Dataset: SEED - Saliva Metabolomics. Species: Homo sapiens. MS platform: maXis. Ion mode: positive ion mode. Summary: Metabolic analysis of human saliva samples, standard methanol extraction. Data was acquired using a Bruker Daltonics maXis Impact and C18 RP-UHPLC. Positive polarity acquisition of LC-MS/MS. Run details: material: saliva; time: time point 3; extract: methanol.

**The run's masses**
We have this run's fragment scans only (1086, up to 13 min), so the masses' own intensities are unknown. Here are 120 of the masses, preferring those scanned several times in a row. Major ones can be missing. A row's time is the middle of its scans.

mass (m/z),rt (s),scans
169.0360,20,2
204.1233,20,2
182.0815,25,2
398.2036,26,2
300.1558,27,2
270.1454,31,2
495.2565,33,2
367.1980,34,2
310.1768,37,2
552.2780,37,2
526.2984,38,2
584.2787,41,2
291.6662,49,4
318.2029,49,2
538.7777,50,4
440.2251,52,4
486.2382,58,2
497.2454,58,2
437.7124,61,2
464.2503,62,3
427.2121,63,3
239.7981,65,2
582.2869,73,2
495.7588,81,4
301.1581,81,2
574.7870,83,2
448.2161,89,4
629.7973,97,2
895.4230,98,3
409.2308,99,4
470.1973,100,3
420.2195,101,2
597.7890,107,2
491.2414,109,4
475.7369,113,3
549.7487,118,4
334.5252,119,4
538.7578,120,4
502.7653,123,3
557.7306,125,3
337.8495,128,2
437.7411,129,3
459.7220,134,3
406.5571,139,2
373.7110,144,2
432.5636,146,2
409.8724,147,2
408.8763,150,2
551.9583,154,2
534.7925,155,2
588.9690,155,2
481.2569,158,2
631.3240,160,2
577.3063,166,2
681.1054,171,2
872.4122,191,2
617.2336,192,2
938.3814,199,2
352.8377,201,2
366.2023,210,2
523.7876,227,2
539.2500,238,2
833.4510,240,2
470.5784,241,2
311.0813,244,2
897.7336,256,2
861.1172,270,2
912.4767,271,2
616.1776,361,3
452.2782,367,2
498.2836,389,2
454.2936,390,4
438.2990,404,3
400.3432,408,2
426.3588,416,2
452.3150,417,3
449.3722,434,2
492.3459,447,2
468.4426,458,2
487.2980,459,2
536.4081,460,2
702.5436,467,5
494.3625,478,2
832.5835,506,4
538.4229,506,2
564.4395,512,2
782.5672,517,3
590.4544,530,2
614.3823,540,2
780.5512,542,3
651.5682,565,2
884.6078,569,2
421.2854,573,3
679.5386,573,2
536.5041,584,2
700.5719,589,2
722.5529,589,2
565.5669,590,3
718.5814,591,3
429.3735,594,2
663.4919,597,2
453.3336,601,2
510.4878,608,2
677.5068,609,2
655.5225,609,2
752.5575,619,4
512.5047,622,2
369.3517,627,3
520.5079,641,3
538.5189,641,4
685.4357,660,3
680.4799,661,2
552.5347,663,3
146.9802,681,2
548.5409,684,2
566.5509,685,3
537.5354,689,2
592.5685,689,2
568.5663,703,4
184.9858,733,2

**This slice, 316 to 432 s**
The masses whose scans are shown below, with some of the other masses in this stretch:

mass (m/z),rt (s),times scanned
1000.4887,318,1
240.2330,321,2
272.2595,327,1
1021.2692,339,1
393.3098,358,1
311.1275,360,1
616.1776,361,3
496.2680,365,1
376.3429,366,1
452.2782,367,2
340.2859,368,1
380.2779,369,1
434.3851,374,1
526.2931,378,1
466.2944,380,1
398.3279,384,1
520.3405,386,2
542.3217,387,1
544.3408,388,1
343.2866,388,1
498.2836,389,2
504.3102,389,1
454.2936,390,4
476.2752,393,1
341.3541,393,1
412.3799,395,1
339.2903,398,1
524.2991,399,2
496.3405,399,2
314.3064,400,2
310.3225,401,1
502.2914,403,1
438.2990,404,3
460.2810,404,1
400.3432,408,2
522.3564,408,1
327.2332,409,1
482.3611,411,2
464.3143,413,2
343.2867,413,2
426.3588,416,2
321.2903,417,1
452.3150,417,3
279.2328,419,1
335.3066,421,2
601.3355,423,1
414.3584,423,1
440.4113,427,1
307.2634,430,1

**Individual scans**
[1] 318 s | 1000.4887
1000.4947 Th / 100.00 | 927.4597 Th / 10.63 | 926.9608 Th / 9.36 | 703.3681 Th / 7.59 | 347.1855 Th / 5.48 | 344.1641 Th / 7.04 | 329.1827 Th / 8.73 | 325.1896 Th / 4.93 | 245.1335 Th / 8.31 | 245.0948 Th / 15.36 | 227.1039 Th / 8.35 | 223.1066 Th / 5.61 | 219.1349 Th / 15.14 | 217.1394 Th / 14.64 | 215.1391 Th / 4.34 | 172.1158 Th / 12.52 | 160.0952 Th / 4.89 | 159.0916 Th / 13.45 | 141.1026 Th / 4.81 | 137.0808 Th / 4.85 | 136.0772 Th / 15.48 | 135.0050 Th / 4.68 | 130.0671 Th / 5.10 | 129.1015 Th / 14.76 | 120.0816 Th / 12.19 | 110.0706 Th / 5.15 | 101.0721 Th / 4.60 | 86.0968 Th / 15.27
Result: Fragments with one fitting formula: 159.0916 C10H11N2+, 136.0772 C8H10NO+, 120.0816 C8H10N+, 101.0721 C4H9N2O+, 86.0968 C5H12N+.

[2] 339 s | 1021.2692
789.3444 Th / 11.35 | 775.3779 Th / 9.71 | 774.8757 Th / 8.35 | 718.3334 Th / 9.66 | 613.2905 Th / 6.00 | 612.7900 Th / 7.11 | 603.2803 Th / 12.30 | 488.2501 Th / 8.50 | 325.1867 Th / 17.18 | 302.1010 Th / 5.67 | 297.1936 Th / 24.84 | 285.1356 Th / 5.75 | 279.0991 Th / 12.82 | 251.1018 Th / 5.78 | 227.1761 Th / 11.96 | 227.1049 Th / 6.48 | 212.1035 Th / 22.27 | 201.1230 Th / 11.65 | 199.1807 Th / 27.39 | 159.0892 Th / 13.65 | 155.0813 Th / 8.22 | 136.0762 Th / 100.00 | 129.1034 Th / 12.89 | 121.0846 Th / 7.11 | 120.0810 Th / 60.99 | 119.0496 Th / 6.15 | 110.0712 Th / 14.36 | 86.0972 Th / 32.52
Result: Fragments with one fitting formula: 129.1034 C6H13N2O+, 120.0810 C8H10N+, 86.0972 C5H12N+.

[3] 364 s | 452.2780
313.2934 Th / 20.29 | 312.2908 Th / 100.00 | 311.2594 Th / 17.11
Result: Likely the lipid LPE 16:1 (C21H42NO7P, [M+H]+).
Peak formulas, by exact mass: 312.2908: C19H38NO2+; 311.2594: C19H35O3+

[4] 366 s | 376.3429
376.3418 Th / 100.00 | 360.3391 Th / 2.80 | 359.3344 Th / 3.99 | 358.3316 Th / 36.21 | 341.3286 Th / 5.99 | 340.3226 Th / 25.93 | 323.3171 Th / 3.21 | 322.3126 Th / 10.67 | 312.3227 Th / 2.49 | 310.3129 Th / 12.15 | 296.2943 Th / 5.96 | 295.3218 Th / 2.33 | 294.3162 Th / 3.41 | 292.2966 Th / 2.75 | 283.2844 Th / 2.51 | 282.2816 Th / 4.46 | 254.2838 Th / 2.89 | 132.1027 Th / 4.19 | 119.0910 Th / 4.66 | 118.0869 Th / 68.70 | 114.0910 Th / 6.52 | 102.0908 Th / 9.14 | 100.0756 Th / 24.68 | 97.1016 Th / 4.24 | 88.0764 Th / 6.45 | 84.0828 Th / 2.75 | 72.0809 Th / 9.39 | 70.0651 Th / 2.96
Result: Likely formula C21H45NO4 ([M+H]+, ion C21H46NO4+).
Candidates for C21H45NO4 [M+H]+, with the chance of each: CCCCCCCCCCCCCCC(O)C(O)C(CO)NCC(C)O (in silico) 13%; not listed 87%
Peak formulas, by exact mass: 376.3418: C21H46NO4+ (precursor); 358.3316: C21H44NO3+ (H2O lost); 340.3226: C21H42NO2+ (2 H2O lost); 322.3126: C21H40NO+ (3 H2O lost); 310.3129: C20H40NO+; 296.2943: C19H38NO+; 294.3162: C20H40N+; 282.2816: C18H36NO+; 254.2838: C17H36N+; 132.1027: C6H14NO2+; 118.0869: C5H12NO2+; 114.0910: C6H12NO+; 102.0908: C5H12NO+; 100.0756: C5H10NO+; 97.1016: C7H13+; 88.0764: C4H10NO+; 72.0809: C4H10N+; 70.0651: C4H8N+

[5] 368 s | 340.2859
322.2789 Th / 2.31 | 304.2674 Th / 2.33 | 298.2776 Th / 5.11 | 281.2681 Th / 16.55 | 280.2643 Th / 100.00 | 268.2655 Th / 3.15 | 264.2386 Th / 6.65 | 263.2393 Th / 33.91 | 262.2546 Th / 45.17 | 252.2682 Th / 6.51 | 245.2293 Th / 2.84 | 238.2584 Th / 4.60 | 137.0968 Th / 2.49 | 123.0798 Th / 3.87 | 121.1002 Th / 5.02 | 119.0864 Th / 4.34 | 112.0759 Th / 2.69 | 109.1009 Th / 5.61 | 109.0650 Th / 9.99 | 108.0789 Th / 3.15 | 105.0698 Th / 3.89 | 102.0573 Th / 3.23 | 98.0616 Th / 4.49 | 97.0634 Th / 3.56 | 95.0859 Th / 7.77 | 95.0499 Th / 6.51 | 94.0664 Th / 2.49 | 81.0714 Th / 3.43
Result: Composition C20H38NO3+; not identified further.
Candidates for C20H37NO3 [M+H]+, with the chance of each: N-[(E,2S)-1-hydroxy-3-oxooctadec-4-en-2-yl]acetamide, CCCCCCCCCCCCCC=CC(=O)C(CO)NC(C)=O 39%; N-(4-oxo-6-tridecyloxan-3-yl)acetamide, CCCCCCCCCCCCCC1CC(=O)C(NC(C)=O)CO1 5%; CCCCCCCCCCCCCC=CC(=O)C(N)COC(C)=O (in silico) 3%; not listed 53%
Peak formulas, by exact mass: 280.2643: C18H34NO+ (C2H4O2 lost); 263.2393: C18H31O+ (C2H7NO2 lost); 262.2546: C18H32N+ (C2H6O3 lost); 252.2682: C17H34N+ (C3H4O3 lost); 119.0864: C9H11+; 109.1009: C8H13+; 109.0650: C7H9O+; 95.0859: C7H11+; 95.0499: C6H7O+

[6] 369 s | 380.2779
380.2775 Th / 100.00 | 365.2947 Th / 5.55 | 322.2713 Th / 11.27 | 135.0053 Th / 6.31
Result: Best ion formula, uncertain: C20H39NNaO4+.
Candidates for C20H39NO4 [M+Na]+, with the chance of each: 2-(hexadecylamino)butanedioic acid, CCCCCCCCCCCCCCCCNC(CC(=O)O)C(=O)O 23%; 2-(pentadecylamino)pentanedioic acid, CCCCCCCCCCCCCCCNC(CCC(=O)O)C(=O)O 5%; not listed 72%
Peak formulas, by exact mass: 380.2775: C20H39NNaO4+ (precursor); 322.2713: C18H37NNaO2+ (C2H2O2 lost)

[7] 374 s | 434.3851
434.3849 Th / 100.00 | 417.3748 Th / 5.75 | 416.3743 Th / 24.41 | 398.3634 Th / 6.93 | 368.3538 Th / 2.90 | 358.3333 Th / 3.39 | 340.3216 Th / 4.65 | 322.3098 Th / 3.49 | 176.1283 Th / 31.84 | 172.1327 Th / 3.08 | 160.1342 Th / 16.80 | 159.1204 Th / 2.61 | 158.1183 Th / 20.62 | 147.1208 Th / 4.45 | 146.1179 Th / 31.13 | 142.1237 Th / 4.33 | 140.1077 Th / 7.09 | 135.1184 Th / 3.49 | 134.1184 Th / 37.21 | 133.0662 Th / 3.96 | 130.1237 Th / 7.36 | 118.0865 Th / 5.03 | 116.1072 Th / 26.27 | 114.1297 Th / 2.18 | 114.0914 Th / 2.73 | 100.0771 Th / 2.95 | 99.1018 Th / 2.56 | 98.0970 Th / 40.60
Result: Composition C24H52NO5+; not identified further.
Peak formulas, by exact mass: 434.3849: C24H52NO5+ (precursor); 416.3743: C24H50NO4+ (H2O lost); 398.3634: C24H48NO3+ (2 H2O lost); 368.3538: C23H46NO2+; 358.3333: C21H44NO3+ (C3H8O2 lost); 340.3216: C21H42NO2+; 322.3098: C21H40NO+; 176.1283: C8H18NO3+; 172.1327: C9H18NO2+; 160.1342: C8H18NO2+; 158.1183: C8H16NO2+; 146.1179: C7H16NO2+; 142.1237: C8H16NO+; 140.1077: C8H14NO+; 134.1184: C6H16NO2+; 133.0662: C9H9O+; 130.1237: C7H16NO+; 118.0865: C5H12NO2+; 116.1072: C6H14NO+; 114.0914: C6H12NO+; 98.0970: C6H12N+

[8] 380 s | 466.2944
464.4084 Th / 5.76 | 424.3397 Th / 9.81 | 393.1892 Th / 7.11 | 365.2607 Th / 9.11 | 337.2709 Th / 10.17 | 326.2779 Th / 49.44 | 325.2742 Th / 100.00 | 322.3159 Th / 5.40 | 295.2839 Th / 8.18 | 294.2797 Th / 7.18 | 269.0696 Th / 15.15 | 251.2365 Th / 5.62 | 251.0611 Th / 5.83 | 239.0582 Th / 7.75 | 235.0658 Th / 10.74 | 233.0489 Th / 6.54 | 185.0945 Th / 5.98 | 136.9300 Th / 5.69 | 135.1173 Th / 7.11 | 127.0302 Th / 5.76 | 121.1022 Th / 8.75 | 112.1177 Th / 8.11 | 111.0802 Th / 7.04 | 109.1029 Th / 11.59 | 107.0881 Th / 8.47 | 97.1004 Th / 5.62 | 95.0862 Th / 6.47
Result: Lipid: LPE 17:1 (C22H44NO7P, [M+H]+).
Peak formulas, by exact mass: 325.2742: C20H37O3+; 294.2797: C19H36NO+; 251.2365: C17H31O+; 185.0945: C6H18O4P+; 135.1173: C10H15+; 121.1022: C9H13+; 111.0802: C7H11O+; 97.1004: C7H13+; 95.0862: C7H11+

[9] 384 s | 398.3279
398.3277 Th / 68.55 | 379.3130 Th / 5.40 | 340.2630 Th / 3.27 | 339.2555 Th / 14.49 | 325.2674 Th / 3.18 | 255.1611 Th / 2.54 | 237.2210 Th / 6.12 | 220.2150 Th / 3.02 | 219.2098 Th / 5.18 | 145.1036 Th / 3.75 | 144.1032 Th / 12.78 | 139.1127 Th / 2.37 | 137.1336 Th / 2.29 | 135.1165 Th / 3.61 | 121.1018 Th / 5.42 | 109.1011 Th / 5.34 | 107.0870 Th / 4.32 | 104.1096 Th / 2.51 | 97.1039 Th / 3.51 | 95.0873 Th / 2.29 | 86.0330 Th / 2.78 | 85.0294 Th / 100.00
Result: Fragments are those of a acylcarnitine. Mass fits CAR 16:1, C23H43NO4, as [M+H]+.
Peak formulas, by exact mass: 398.3277: C23H44NO4+ (precursor); 339.2555: C20H35O4+ (C3H9N lost); 237.2210: C16H29O+; 219.2098: C16H27+; 144.1032: C7H14NO2+; 121.1018: C9H13+; 109.1011: C8H13+; 85.0294: C4H5O2+

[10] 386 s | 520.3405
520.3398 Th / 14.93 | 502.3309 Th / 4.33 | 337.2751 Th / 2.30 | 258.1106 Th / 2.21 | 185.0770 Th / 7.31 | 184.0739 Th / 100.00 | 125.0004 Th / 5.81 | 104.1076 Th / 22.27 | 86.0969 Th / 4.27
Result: Lipid: LPC 18:2 (C26H50NO7P, [M+H]+). Double-bond position and branching are not determined.
Peak formulas, by exact mass: 520.3398: C26H51NO7P+ (precursor); 502.3309: C26H49NO6P+ (H2O lost); 184.0739: C5H15NO4P+; 125.0004: C2H6O4P+; 104.1076: C5H14NO+; 86.0969: C5H12N+

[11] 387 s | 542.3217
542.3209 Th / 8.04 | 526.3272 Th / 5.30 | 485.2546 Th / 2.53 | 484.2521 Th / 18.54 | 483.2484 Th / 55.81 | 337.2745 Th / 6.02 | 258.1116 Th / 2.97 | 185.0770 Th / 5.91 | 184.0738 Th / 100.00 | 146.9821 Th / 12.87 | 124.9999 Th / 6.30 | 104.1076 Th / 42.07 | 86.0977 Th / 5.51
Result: Elutes with scan 10, and the two masses fit one molecule, C26H50NO7P, as [M+H]+ there and [M+Na]+ here. So this ion is probably C26H50NNaO7P+.
Peak formulas, by exact mass: 542.3209: C26H50NNaO7P+ (precursor); 483.2484: C23H41NaO7P+ (C3H9N lost); 146.9821: C2H5NaO4P+; 104.1076: C5H14NO+; 86.0977: C5H12N+

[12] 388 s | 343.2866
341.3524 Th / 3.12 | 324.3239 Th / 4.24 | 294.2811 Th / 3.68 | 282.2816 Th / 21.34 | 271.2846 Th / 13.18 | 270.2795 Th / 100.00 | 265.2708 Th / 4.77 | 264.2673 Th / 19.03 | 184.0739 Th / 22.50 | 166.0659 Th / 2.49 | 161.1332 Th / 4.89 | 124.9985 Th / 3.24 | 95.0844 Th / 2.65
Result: Candidate ion formulas, none certain: C21H35N4+ 0.20.

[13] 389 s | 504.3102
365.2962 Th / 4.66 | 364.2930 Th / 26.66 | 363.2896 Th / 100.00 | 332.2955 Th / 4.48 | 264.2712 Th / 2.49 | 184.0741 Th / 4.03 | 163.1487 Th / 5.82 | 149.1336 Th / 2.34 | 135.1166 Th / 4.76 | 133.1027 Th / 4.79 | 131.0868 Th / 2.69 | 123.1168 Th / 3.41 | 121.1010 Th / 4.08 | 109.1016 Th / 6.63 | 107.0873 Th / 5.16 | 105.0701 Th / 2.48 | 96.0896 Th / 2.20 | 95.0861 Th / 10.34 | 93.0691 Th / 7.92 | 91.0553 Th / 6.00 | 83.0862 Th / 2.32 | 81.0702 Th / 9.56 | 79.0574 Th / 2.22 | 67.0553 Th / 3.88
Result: LPE 20:3, C25H46NO7P, [M+H]+; lysophosphatidylethanolamine by its class-specific fragments.
Peak formulas, by exact mass: 363.2896: C23H39O3+; 332.2955: C22H38NO+; 163.1487: C12H19+; 135.1166: C10H15+; 121.1010: C9H13+; 109.1016: C8H13+; 95.0861: C7H11+; 93.0691: C7H9+; 91.0553: C7H7+; 81.0702: C6H9+

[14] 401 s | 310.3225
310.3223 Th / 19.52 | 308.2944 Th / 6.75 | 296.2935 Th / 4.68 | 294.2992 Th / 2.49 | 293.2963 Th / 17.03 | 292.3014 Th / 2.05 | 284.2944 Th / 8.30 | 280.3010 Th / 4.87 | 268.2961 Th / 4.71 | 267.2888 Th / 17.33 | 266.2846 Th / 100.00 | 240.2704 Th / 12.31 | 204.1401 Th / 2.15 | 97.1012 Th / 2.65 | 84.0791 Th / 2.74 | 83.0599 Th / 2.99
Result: Candidate ion formulas, none certain: C19H40N3+ 0.90. If right, neutral C19H39N3, [M+H]+. If C19H40N3+: peaks explained: 293.2963 C19H37N2+, 266.2846 C18H36N+, 240.2704 C16H34N+. Losses from the precursor: NH3 to 293.2963.

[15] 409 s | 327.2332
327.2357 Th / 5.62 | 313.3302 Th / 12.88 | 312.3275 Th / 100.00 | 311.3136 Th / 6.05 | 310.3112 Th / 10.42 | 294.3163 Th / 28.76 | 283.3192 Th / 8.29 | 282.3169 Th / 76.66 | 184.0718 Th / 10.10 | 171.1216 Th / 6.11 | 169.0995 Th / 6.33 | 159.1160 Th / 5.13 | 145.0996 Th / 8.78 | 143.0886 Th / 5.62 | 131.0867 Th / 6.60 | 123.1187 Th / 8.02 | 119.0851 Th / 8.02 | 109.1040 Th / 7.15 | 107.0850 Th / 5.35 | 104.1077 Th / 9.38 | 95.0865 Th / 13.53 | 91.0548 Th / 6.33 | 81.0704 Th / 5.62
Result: Fragments with one fitting formula: 131.0867 C10H11+, 104.1077 C5H14NO+, 95.0865 C7H11+, 91.0548 C7H7+, 81.0704 C6H9+.

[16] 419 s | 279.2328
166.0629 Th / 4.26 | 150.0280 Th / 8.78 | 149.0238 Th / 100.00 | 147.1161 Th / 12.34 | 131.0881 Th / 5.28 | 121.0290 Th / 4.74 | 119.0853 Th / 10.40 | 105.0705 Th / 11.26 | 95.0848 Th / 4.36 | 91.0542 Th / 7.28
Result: Best ion formula, uncertain: C18H31O2+. The call may need more than this one scan. Some main peaks are unassigned, so the spectrum may be mixed.

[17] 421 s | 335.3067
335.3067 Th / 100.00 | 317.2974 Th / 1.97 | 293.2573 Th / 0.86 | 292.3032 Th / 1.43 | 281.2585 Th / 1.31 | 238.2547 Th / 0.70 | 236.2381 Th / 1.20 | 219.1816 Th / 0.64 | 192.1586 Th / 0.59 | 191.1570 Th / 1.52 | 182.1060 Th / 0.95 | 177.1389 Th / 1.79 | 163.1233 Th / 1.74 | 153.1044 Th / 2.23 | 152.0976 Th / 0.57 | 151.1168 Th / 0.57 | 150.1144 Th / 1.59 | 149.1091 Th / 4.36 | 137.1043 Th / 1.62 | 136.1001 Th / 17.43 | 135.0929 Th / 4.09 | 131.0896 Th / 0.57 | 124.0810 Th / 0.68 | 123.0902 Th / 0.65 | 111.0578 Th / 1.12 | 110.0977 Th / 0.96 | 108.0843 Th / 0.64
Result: Composition C21H39N2O+; not identified further.
Peak formulas, by exact mass: 335.3067: C21H39N2O+ (precursor); 317.2974: C21H37N2+ (H2O lost); 281.2585: C17H33N2O+ (C4H6 lost); 238.2547: C16H32N+ (C5H7NO lost); 236.2381: C16H30N+ (C5H9NO lost); 177.1389: C11H17N2+; 163.1233: C10H15N2+; 136.1001: C8H12N2+•; 135.0929: C8H11N2+; 110.0977: C7H12N+

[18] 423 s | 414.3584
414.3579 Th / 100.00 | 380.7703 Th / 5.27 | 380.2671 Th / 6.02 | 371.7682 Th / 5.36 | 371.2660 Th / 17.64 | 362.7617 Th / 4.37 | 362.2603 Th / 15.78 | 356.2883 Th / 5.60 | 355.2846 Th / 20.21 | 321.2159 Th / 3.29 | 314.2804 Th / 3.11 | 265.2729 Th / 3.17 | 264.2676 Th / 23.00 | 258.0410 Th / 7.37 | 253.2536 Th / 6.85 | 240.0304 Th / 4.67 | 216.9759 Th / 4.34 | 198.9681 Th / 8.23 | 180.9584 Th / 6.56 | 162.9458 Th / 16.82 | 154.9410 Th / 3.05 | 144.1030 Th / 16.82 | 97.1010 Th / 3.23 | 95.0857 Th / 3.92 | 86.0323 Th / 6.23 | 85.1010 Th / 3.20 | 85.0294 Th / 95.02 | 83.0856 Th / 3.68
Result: acylcarnitine; CAR 17:0; C24H47NO4; [M+H]+. Branching and the place of the chain on the backbone are not determined.
Peak formulas, by exact mass: 414.3579: C24H48NO4+ (precursor); 355.2846: C21H39O4+ (C3H9N lost); 264.2676: C18H34N+; 253.2536: C17H33O+; 144.1030: C7H14NO2+; 95.0857: C7H11+; 85.0294: C4H5O2+

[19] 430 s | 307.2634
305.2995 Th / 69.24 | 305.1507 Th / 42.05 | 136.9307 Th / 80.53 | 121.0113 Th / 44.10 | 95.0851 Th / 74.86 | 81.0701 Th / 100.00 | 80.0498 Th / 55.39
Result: Best ion formula, uncertain: C20H35O2+.

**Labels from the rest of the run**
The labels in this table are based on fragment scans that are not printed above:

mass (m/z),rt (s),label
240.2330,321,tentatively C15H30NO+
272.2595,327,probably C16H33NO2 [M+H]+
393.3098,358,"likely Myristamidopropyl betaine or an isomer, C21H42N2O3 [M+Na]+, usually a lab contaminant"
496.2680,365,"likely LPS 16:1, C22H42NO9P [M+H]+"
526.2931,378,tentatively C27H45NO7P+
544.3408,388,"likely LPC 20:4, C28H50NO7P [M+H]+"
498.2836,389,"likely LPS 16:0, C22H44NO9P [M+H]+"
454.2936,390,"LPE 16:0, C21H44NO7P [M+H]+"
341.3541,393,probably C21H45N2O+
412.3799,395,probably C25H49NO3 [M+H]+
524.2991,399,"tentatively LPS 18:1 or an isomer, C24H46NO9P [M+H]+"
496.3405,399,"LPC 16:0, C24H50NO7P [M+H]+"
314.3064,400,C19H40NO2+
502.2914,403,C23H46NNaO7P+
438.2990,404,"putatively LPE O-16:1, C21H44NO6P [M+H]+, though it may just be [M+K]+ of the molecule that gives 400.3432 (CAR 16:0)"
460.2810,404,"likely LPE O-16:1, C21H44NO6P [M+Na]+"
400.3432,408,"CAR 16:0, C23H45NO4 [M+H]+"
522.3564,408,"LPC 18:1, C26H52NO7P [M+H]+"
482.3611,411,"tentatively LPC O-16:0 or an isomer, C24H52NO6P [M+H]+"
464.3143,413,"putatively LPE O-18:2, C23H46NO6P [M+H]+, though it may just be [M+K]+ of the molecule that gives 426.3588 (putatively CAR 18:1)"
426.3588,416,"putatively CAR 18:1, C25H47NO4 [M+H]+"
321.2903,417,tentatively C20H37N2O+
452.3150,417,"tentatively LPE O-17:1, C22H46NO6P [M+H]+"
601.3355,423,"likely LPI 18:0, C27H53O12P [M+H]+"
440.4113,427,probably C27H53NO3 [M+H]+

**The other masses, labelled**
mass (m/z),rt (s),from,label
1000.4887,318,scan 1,unlabelled
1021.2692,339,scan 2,unlabelled
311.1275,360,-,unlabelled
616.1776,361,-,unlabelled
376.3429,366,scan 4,probably C21H45NO4 [M+H]+
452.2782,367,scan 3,"likely LPE 16:1, C21H42NO7P [M+H]+"
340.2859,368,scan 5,C20H38NO3+
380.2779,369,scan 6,tentatively C20H39NNaO4+
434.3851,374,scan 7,C24H52NO5+
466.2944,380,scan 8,"LPE 17:1, C22H44NO7P [M+H]+"
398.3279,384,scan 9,"CAR 16:1, C23H43NO4 [M+H]+"
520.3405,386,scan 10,"LPC 18:2, C26H50NO7P [M+H]+"
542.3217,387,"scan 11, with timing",probably [M+Na]+ of the molecule that gives 520.3405 (LPC 18:2)
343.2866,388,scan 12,unlabelled
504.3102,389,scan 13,"LPE 20:3, C25H46NO7P [M+H]+"
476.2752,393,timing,probably [M+Na]+ of the molecule that gives 454.2936 (LPE 16:0)
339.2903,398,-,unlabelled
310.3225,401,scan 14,unlabelled
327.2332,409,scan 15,unlabelled
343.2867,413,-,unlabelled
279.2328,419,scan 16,tentatively C18H31O2+ (the spectrum may be mixed)
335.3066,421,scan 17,C21H39N2O+
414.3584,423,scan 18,"CAR 17:0, C24H47NO4 [M+H]+"
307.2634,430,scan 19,tentatively C20H35O2+

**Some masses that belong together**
- At 386 s, 2 masses probably come from one molecule, LPC 18:2 (C26H50NO7P): 520.3405 [M+H]+ and 542.3217 [M+Na]+.
- At 390 s, 2 masses probably come from one molecule, LPE 16:0 (C21H44NO7P): 454.2936 [M+H]+ and 476.2752 [M+Na]+.